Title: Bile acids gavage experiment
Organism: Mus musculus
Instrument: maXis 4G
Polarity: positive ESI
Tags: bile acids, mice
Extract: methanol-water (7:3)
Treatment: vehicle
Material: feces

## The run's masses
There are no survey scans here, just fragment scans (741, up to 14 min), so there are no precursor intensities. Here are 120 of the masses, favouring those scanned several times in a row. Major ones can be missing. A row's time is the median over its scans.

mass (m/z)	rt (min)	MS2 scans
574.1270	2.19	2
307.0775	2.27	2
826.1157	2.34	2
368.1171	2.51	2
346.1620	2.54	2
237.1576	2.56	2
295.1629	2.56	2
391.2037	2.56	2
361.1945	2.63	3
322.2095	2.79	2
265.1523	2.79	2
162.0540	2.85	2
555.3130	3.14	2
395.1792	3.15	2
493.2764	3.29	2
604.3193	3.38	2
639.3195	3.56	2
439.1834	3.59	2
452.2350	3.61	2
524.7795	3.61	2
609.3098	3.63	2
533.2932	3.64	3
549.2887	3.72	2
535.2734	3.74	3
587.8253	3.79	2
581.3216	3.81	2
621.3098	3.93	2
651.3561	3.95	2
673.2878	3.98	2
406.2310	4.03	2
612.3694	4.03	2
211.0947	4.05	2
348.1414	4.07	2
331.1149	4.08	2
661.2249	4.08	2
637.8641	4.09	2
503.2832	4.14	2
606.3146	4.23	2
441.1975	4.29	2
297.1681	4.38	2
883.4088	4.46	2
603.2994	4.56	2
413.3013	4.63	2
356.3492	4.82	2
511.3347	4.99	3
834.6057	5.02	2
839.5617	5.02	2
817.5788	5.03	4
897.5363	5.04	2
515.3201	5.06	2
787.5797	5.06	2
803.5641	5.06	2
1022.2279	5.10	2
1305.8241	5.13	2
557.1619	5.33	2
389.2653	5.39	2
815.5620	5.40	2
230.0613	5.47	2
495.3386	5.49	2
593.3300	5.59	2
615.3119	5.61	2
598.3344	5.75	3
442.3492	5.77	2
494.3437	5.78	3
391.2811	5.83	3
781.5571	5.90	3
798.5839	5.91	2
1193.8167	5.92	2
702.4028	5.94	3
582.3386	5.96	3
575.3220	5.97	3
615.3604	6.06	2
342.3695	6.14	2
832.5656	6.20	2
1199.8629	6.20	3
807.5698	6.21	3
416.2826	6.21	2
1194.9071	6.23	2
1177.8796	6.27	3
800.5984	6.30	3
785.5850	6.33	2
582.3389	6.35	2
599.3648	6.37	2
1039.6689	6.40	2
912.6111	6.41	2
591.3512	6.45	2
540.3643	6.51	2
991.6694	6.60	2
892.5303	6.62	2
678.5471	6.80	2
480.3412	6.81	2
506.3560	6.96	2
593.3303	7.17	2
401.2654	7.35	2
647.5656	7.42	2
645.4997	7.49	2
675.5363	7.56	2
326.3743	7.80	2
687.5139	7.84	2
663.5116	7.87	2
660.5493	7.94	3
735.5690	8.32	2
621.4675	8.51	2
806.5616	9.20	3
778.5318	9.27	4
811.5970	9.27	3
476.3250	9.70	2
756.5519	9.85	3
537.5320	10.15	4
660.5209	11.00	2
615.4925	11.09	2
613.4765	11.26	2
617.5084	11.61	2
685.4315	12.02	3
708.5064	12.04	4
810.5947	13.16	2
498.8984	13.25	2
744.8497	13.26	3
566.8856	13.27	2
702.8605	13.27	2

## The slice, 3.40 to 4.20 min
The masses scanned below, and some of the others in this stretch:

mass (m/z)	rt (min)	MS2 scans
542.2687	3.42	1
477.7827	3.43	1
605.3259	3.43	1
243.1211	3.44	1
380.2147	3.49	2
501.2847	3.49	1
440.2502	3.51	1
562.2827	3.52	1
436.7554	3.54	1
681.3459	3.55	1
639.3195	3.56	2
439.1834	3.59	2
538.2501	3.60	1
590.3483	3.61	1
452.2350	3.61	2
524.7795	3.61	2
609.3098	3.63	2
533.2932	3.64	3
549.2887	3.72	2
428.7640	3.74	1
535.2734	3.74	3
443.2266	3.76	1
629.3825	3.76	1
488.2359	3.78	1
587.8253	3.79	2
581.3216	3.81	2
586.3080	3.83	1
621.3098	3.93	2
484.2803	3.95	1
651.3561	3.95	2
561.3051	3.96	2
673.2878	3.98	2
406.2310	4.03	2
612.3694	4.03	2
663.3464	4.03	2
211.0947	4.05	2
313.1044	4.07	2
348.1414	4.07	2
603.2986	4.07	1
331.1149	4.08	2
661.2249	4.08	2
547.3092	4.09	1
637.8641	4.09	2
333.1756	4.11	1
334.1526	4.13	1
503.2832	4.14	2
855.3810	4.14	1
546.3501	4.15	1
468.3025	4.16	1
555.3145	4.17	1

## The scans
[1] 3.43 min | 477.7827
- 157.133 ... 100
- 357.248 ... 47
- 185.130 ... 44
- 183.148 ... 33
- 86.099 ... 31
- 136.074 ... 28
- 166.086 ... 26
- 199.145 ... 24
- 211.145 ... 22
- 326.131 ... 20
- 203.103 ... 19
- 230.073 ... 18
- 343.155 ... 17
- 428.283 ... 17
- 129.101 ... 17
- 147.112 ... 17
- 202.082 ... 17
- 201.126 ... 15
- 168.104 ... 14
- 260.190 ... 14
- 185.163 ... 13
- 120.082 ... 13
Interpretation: Small ions: 147.112 C6H15N2O2+. No confident formula. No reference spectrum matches.

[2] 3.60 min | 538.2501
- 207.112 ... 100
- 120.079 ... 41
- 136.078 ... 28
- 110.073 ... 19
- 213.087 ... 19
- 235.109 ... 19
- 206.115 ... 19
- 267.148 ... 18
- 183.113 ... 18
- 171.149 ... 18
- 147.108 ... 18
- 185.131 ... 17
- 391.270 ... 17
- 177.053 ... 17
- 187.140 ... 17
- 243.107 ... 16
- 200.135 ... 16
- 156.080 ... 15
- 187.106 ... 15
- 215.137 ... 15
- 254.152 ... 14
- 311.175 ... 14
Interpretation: Ion formula probably C27H37N3NaO7+. This ion alone may not settle the call. (p = 0.86).
Peaks:
  311.175: C19H23N2O2+
  267.148: C15H20N2NaO+
  254.152: C15H21NNaO+
  235.109: C15H16NaO+
  215.137: C8H20N2NaO3+
  213.087: C9H13N2O4+
  207.112: C11H15N2O2+
  206.115: C10H17NNaO2+
  187.106: C6H16N2NaO3+
  185.131: C14H17+
  177.053: C8H10NaO3+
  171.149: C9H19N2O+
  156.080: C11H10N+
  120.079: C6H11NNa+

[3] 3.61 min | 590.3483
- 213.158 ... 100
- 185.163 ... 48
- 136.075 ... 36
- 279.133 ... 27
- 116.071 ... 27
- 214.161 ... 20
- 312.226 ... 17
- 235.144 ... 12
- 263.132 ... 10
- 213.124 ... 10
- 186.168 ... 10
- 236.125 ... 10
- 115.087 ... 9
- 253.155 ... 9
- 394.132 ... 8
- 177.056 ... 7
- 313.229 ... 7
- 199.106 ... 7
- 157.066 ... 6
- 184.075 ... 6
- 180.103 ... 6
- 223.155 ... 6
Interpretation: Ion formula probably C30H48N5O7+. This scan alone may not settle the call. (p = 0.70).
Peaks:
  279.133: C14H19N2O4+
  253.155: C13H21N2O3+
  235.144: C13H19N2O2+
  223.155: C11H19N4O+
  213.124: C10H17N2O3+
  136.075: C8H10NO+
  116.071: C5H10NO2+
  115.087: C5H11N2O+
Chance of each structure for C30H47N5O7 [M+H]+:
  CC(C)CC(N)C(=O)NC(C(=O)NC(C(=O)NC(Cc1ccc(O)cc1)C(=O)N1CCCC1C(=O)O)C(C)C)C(C)C: 0.34
  something else: 0.66

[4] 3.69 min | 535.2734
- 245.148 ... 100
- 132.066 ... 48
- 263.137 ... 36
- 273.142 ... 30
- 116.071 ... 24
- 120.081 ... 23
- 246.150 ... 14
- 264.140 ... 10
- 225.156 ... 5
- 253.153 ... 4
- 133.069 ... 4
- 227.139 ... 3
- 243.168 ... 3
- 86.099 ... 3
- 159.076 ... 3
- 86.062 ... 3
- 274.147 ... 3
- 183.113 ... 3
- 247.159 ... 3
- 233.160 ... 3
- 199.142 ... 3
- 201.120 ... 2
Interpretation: Ion formula C26H39N4O8+; adduct and structure open.

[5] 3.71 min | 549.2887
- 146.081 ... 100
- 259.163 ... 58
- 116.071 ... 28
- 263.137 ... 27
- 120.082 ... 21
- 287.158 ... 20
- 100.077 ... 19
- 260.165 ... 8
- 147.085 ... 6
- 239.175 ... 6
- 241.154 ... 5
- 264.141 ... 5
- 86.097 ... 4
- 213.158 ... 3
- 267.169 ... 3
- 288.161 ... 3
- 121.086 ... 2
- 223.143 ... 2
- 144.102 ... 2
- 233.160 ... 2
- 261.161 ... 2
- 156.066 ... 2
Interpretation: Ion formula probably C27H41N4O8+. (p = 0.63).
Peaks:
  241.154: C12H21N2O3+
  239.175: C13H23N2O2+
  146.081: C6H12NO3+
  120.082: C8H10N+
  116.071: C5H10NO2+
  100.077: C5H10NO+

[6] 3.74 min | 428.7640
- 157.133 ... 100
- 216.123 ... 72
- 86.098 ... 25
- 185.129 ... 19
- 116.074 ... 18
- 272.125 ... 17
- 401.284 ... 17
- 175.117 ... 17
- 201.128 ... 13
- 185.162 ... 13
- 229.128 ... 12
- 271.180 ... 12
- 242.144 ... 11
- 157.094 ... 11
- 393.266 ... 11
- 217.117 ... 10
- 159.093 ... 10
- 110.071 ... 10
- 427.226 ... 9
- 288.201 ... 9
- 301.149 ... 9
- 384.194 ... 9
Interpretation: Small ions: 110.071 C5H8N3+. No confident formula. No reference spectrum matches.

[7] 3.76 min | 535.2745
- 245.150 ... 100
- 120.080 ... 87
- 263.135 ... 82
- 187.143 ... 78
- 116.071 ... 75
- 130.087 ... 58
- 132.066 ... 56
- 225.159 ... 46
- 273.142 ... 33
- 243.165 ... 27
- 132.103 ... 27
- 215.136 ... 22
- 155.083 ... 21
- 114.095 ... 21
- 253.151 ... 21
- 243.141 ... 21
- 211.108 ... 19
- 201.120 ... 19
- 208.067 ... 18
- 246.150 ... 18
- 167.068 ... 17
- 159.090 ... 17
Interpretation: Ion formula probably C26H39N4O8+. This scan alone may not settle the call. (p = 0.66).
Peaks:
  263.135: C9H19N4O5+
  253.151: C8H21N4O5+
  246.150: C15H20NO2+
  245.150: C11H21N2O4+
  225.159: C12H21N2O2+
  211.108: C10H15N2O3+
  132.066: C5H10NO3+
  130.087: C6H12NO2+
  120.080: C8H10N+
  116.071: C5H10NO2+

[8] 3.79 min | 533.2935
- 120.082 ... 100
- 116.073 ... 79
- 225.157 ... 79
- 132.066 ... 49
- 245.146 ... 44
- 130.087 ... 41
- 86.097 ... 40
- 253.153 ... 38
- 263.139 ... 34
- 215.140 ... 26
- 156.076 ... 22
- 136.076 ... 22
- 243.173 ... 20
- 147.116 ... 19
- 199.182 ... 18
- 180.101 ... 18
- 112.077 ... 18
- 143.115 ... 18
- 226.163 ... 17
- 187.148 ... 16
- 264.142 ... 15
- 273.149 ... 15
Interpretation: Ion formula probably C27H41N4O7+. (p = 0.55).
Peaks:
  273.149: C17H21O3+
  263.139: C14H19N2O3+
  243.173: C15H21N3+•
  215.140: C10H19N2O3+
  187.148: C14H19+
  180.101: C10H14NO2+
  156.076: C6H10N3O2+
  147.116: C11H15+
  136.076: C8H10NO+
  132.066: C5H10NO3+
  120.082: C8H10N+

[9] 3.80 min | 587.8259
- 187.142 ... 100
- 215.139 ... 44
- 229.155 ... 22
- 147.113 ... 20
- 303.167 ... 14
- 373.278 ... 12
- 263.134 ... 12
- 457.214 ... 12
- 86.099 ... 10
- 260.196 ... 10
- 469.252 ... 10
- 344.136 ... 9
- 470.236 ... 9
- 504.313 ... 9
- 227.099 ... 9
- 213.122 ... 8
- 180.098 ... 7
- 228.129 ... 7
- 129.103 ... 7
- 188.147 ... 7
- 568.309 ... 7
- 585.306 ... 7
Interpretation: Small ions: 147.113 C6H15N2O2+, 129.103 C6H13N2O+. No confident formula. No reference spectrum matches.

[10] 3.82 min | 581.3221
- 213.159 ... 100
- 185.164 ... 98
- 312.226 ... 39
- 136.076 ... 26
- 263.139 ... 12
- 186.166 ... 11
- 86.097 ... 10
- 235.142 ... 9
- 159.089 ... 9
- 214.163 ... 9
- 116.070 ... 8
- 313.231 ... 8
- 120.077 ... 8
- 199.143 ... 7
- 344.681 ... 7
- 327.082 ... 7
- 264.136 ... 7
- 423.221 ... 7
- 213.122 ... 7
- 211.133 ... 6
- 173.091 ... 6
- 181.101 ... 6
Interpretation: Small ions: 136.076 C8H10NO+, 116.070 C5H10NO2+, 86.097 C5H12N+. Often a marker: 136.076 (tyrosine immonium); isomers are possible. No confident formula. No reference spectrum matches.

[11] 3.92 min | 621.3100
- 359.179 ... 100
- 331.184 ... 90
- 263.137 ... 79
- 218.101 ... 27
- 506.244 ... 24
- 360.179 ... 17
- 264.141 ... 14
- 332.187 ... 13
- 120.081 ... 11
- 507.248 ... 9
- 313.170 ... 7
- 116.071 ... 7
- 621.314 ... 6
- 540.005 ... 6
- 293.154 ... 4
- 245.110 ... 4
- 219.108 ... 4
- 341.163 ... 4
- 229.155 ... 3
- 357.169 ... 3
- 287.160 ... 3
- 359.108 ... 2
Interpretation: C30H45N4O10+; most likely C30H44N4O10 as [M+H]+. No structure assigned. This scan alone may not settle the call. (p = 0.78).
Peaks:
  621.314: C30H45N4O10+ precursor
  313.170: C22H21N2+
  293.154: C20H21O2+
  120.081: C8H10N+
  116.071: C5H10NO2+

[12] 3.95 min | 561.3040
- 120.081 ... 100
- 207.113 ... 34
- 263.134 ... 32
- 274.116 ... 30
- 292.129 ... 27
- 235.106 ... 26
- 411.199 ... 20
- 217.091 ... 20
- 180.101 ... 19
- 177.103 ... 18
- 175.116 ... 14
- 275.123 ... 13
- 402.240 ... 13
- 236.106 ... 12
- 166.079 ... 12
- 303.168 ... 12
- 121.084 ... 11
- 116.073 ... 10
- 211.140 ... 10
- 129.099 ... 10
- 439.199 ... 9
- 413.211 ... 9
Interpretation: Small ions: 120.081 C8H10N+. Often a marker: 120.081 (phenylalanine immonium); isomers are possible. No confident formula. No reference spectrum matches.

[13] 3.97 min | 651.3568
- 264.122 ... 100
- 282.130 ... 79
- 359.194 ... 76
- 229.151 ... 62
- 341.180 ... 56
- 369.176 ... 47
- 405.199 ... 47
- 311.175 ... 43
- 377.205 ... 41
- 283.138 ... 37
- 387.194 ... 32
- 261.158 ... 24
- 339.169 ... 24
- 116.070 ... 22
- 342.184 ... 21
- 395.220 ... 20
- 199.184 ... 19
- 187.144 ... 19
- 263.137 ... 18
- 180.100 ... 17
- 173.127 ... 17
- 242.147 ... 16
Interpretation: C32H51N4O10+; most likely C32H50N4O10 as [M+H]+. No structure assigned. This scan alone may not settle the call. (p = 0.82).
Peaks:
  377.205: C20H29N2O5+
  359.194: C17H29NO7+•
  339.169: C20H23N2O3+
  311.175: C19H23N2O2+
  283.138: C11H23O8+
  282.130: C9H20N3O7+
  264.122: C12H16N4O3+•
  187.144: C9H19N2O2+
  116.070: C5H10NO2+
Chance of each structure for C32H50N4O10 [M+H]+:
  CC(C)CC(NC(=O)C(Cc1ccccc1)NCC(=O)C(O)C(O)C(O)CO)C(=O)NC(CC(C)C)C(=O)N1CCCC1C(=O)O (in silico): 0.14
  something else: 0.86

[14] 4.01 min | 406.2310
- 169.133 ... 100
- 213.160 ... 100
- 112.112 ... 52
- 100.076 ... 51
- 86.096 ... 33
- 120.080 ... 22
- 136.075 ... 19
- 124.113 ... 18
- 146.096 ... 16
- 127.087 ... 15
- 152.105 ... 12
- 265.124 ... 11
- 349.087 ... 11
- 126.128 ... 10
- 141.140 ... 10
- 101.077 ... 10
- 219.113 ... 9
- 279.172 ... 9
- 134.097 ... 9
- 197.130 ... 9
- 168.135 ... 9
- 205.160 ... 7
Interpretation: Ion formula probably C21H32N3O5+. (p = 0.71).
Peaks:
  219.113: C12H15N2O2+
  213.160: C11H21N2O2+
  169.133: C9H17N2O+
  146.096: C10H12N+
  136.075: C8H10NO+
  134.097: C9H12N+
  127.087: C6H11N2O+
  126.128: C8H16N+
  124.113: C8H14N+
  120.080: C8H10N+
  112.112: C7H14N+
  100.076: C5H10NO+
  86.096: C5H12N+

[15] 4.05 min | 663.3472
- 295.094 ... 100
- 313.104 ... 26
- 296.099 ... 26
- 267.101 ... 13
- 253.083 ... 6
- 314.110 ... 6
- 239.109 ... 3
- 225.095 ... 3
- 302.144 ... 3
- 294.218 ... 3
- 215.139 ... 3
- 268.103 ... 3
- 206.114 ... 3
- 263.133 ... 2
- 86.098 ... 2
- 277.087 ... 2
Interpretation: Likely Tynorphin, CC(C)C(N)C(=O)NC(C(=O)NC(Cc1ccc(O)cc1)C(=O)N1CCCC1C(=O)NC(Cc1c[nH]c2ccccc12)C(=O)O)C(C)C or a close isomer (C35H46N6O7, [M+H]+). (p = 0.70). Class: Polypeptides. This scan alone may not settle the call.
Peaks:
  295.094: C14H11N6O2+
  267.101: C17H15O3+
  253.083: C12H9N6O+

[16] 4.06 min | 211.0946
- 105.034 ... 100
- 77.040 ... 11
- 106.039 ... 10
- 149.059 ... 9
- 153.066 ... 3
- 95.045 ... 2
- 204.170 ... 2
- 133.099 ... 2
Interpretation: [M+H]+ of C11H14O4, probably 2-(2-Hydroxyethoxy)ethyl benzoate, O=C(OCCOCCO)c1ccccc1. (p = 0.71). Class: Benzene and substituted derivatives.
Peaks:
  149.059: C9H9O2+ (*CCOC(=O)c1ccccc1)
  105.034: C7H5O+ benzoyl
Chance of each structure for C11H14O4 [M+H]+:
  2-(2-Hydroxyethoxy)ethyl benzoate, O=C(OCCOCCO)c1ccccc1: 0.71
  something else: 0.29

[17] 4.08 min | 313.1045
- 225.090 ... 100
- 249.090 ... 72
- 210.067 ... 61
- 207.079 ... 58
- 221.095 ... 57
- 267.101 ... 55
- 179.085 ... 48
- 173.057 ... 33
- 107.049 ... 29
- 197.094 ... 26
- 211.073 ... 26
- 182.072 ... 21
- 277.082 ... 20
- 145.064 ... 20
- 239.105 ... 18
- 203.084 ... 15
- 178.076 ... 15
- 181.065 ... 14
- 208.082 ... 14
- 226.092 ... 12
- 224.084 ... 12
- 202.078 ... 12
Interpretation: C18H17O5+; most likely C18H16O5 as [M+H]+. No structure assigned. (p = 0.86).
Peaks:
  267.101: C17H15O3+ loss of CH2O2
  249.090: C17H13O2+ loss of CH2O2 + H2O
  221.095: C16H13O+ loss of C2H4O4
  210.067: C14H10O2+•
  202.078: C16H10+•
  182.072: C13H10O+•
  181.065: C13H9O+
  179.085: C14H11+
  107.049: C7H7O+

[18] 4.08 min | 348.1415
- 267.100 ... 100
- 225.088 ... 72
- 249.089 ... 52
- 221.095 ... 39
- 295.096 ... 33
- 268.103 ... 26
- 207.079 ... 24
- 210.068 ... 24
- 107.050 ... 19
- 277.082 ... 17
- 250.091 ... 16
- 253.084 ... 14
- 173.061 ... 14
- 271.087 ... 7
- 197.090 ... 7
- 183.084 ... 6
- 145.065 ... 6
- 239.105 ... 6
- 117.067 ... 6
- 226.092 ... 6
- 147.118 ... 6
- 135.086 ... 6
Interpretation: Ion formula C18H22NO6+; adduct and structure open. This scan alone may not settle the call.

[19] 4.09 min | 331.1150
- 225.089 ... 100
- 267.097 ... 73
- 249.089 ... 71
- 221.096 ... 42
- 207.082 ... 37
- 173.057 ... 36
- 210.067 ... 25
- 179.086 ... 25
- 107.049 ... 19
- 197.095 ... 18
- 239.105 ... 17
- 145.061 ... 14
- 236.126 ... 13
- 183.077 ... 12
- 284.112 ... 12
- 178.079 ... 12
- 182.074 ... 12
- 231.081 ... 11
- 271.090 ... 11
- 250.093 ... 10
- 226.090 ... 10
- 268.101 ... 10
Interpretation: Ion formula probably C18H19O6+. This ion alone may not settle the call.

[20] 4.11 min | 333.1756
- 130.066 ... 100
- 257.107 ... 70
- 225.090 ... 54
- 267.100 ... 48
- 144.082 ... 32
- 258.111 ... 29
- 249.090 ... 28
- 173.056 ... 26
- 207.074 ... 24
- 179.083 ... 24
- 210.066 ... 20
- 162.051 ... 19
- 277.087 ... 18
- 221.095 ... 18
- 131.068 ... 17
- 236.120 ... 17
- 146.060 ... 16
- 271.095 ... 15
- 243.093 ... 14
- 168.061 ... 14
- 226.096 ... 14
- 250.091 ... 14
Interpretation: Ion formula C16H26N2NaO4+; adduct and structure open. This scan alone may not settle the call.

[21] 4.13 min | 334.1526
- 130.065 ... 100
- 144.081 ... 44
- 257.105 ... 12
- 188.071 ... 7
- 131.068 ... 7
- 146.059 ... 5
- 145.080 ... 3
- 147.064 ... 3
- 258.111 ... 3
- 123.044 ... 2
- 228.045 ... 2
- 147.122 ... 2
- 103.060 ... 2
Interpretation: C20H20N3O2+; most likely C20H19N3O2 as [M+H]+. No structure assigned. (p = 0.96). Class: Indoles and derivatives.
Peaks:
  188.071: C11H10NO2+
  144.081: C10H10N+
  130.065: C9H8N+

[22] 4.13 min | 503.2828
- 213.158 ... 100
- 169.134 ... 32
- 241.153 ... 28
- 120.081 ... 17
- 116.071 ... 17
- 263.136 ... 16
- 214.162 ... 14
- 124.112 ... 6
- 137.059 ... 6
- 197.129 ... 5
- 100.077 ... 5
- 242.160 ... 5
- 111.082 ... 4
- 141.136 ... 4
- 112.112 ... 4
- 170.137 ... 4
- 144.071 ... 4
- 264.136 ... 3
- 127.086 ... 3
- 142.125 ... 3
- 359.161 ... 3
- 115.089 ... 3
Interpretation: C26H39N4O6+; most likely C26H38N4O6 as [M+H]+. No structure assigned.

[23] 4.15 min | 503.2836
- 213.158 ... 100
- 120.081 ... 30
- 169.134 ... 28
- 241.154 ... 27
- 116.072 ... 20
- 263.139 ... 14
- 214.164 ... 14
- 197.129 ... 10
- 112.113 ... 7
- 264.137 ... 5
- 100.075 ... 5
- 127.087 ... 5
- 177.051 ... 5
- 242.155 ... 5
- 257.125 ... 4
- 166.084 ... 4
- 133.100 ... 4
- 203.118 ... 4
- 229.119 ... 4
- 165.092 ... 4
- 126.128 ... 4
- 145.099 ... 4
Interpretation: C26H39N4O6+; most likely C26H38N4O6 as [M+H]+. No structure assigned.

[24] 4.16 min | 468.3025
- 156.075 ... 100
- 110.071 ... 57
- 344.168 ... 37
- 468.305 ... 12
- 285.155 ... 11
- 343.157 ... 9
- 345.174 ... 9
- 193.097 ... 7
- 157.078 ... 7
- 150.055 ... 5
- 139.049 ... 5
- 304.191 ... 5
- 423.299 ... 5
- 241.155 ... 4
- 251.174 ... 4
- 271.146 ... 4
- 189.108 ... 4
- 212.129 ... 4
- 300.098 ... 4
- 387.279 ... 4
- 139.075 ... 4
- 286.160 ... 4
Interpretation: Ion formula probably C24H42N3O6+. This scan alone may not settle the call.

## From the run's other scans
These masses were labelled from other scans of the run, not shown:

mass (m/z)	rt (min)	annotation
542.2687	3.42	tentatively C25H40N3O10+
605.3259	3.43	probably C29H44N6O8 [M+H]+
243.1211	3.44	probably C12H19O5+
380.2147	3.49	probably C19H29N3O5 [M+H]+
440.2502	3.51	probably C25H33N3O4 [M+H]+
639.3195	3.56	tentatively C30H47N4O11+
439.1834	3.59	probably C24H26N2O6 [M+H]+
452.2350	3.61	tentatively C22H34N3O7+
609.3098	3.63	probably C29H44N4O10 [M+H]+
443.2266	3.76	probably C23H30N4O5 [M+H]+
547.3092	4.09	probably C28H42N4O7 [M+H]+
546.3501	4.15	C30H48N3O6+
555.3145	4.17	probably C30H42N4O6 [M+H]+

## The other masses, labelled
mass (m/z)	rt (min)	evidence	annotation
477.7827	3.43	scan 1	not assigned
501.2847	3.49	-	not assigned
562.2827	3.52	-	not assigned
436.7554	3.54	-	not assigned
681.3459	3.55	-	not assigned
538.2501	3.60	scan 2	tentatively C27H37N3NaO7+
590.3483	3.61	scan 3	tentatively C30H48N5O7+
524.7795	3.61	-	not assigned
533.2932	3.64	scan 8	tentatively C27H41N4O7+
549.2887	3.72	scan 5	tentatively C27H41N4O8+
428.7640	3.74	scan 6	not assigned
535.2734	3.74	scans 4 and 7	probably C26H39N4O8+
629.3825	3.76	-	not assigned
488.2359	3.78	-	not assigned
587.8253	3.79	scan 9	not assigned
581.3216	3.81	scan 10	not assigned
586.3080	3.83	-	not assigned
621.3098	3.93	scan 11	probably C30H44N4O10 [M+H]+
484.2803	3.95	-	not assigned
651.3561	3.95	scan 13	probably C32H50N4O10 [M+H]+
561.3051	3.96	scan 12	not assigned
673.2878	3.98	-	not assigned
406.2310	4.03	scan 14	tentatively C21H32N3O5+
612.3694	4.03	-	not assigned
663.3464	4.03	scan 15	likely Tynorphin or an isomer, C35H46N6O7 [M+H]+
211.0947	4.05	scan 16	likely 2-(2-Hydroxyethoxy)ethyl benzoate, C11H14O4 [M+H]+, usually a lab contaminant
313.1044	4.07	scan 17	probably C18H16O5 [M+H]+
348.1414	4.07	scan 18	probably C18H22NO6+
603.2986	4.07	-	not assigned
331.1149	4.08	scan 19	tentatively C18H19O6+
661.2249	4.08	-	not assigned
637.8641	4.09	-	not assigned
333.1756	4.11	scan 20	probably C16H26N2NaO4+
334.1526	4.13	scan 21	probably C20H19N3O2 [M+H]+
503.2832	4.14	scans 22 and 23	probably C26H38N4O6 [M+H]+
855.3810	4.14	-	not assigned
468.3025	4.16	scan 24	tentatively C24H42N3O6+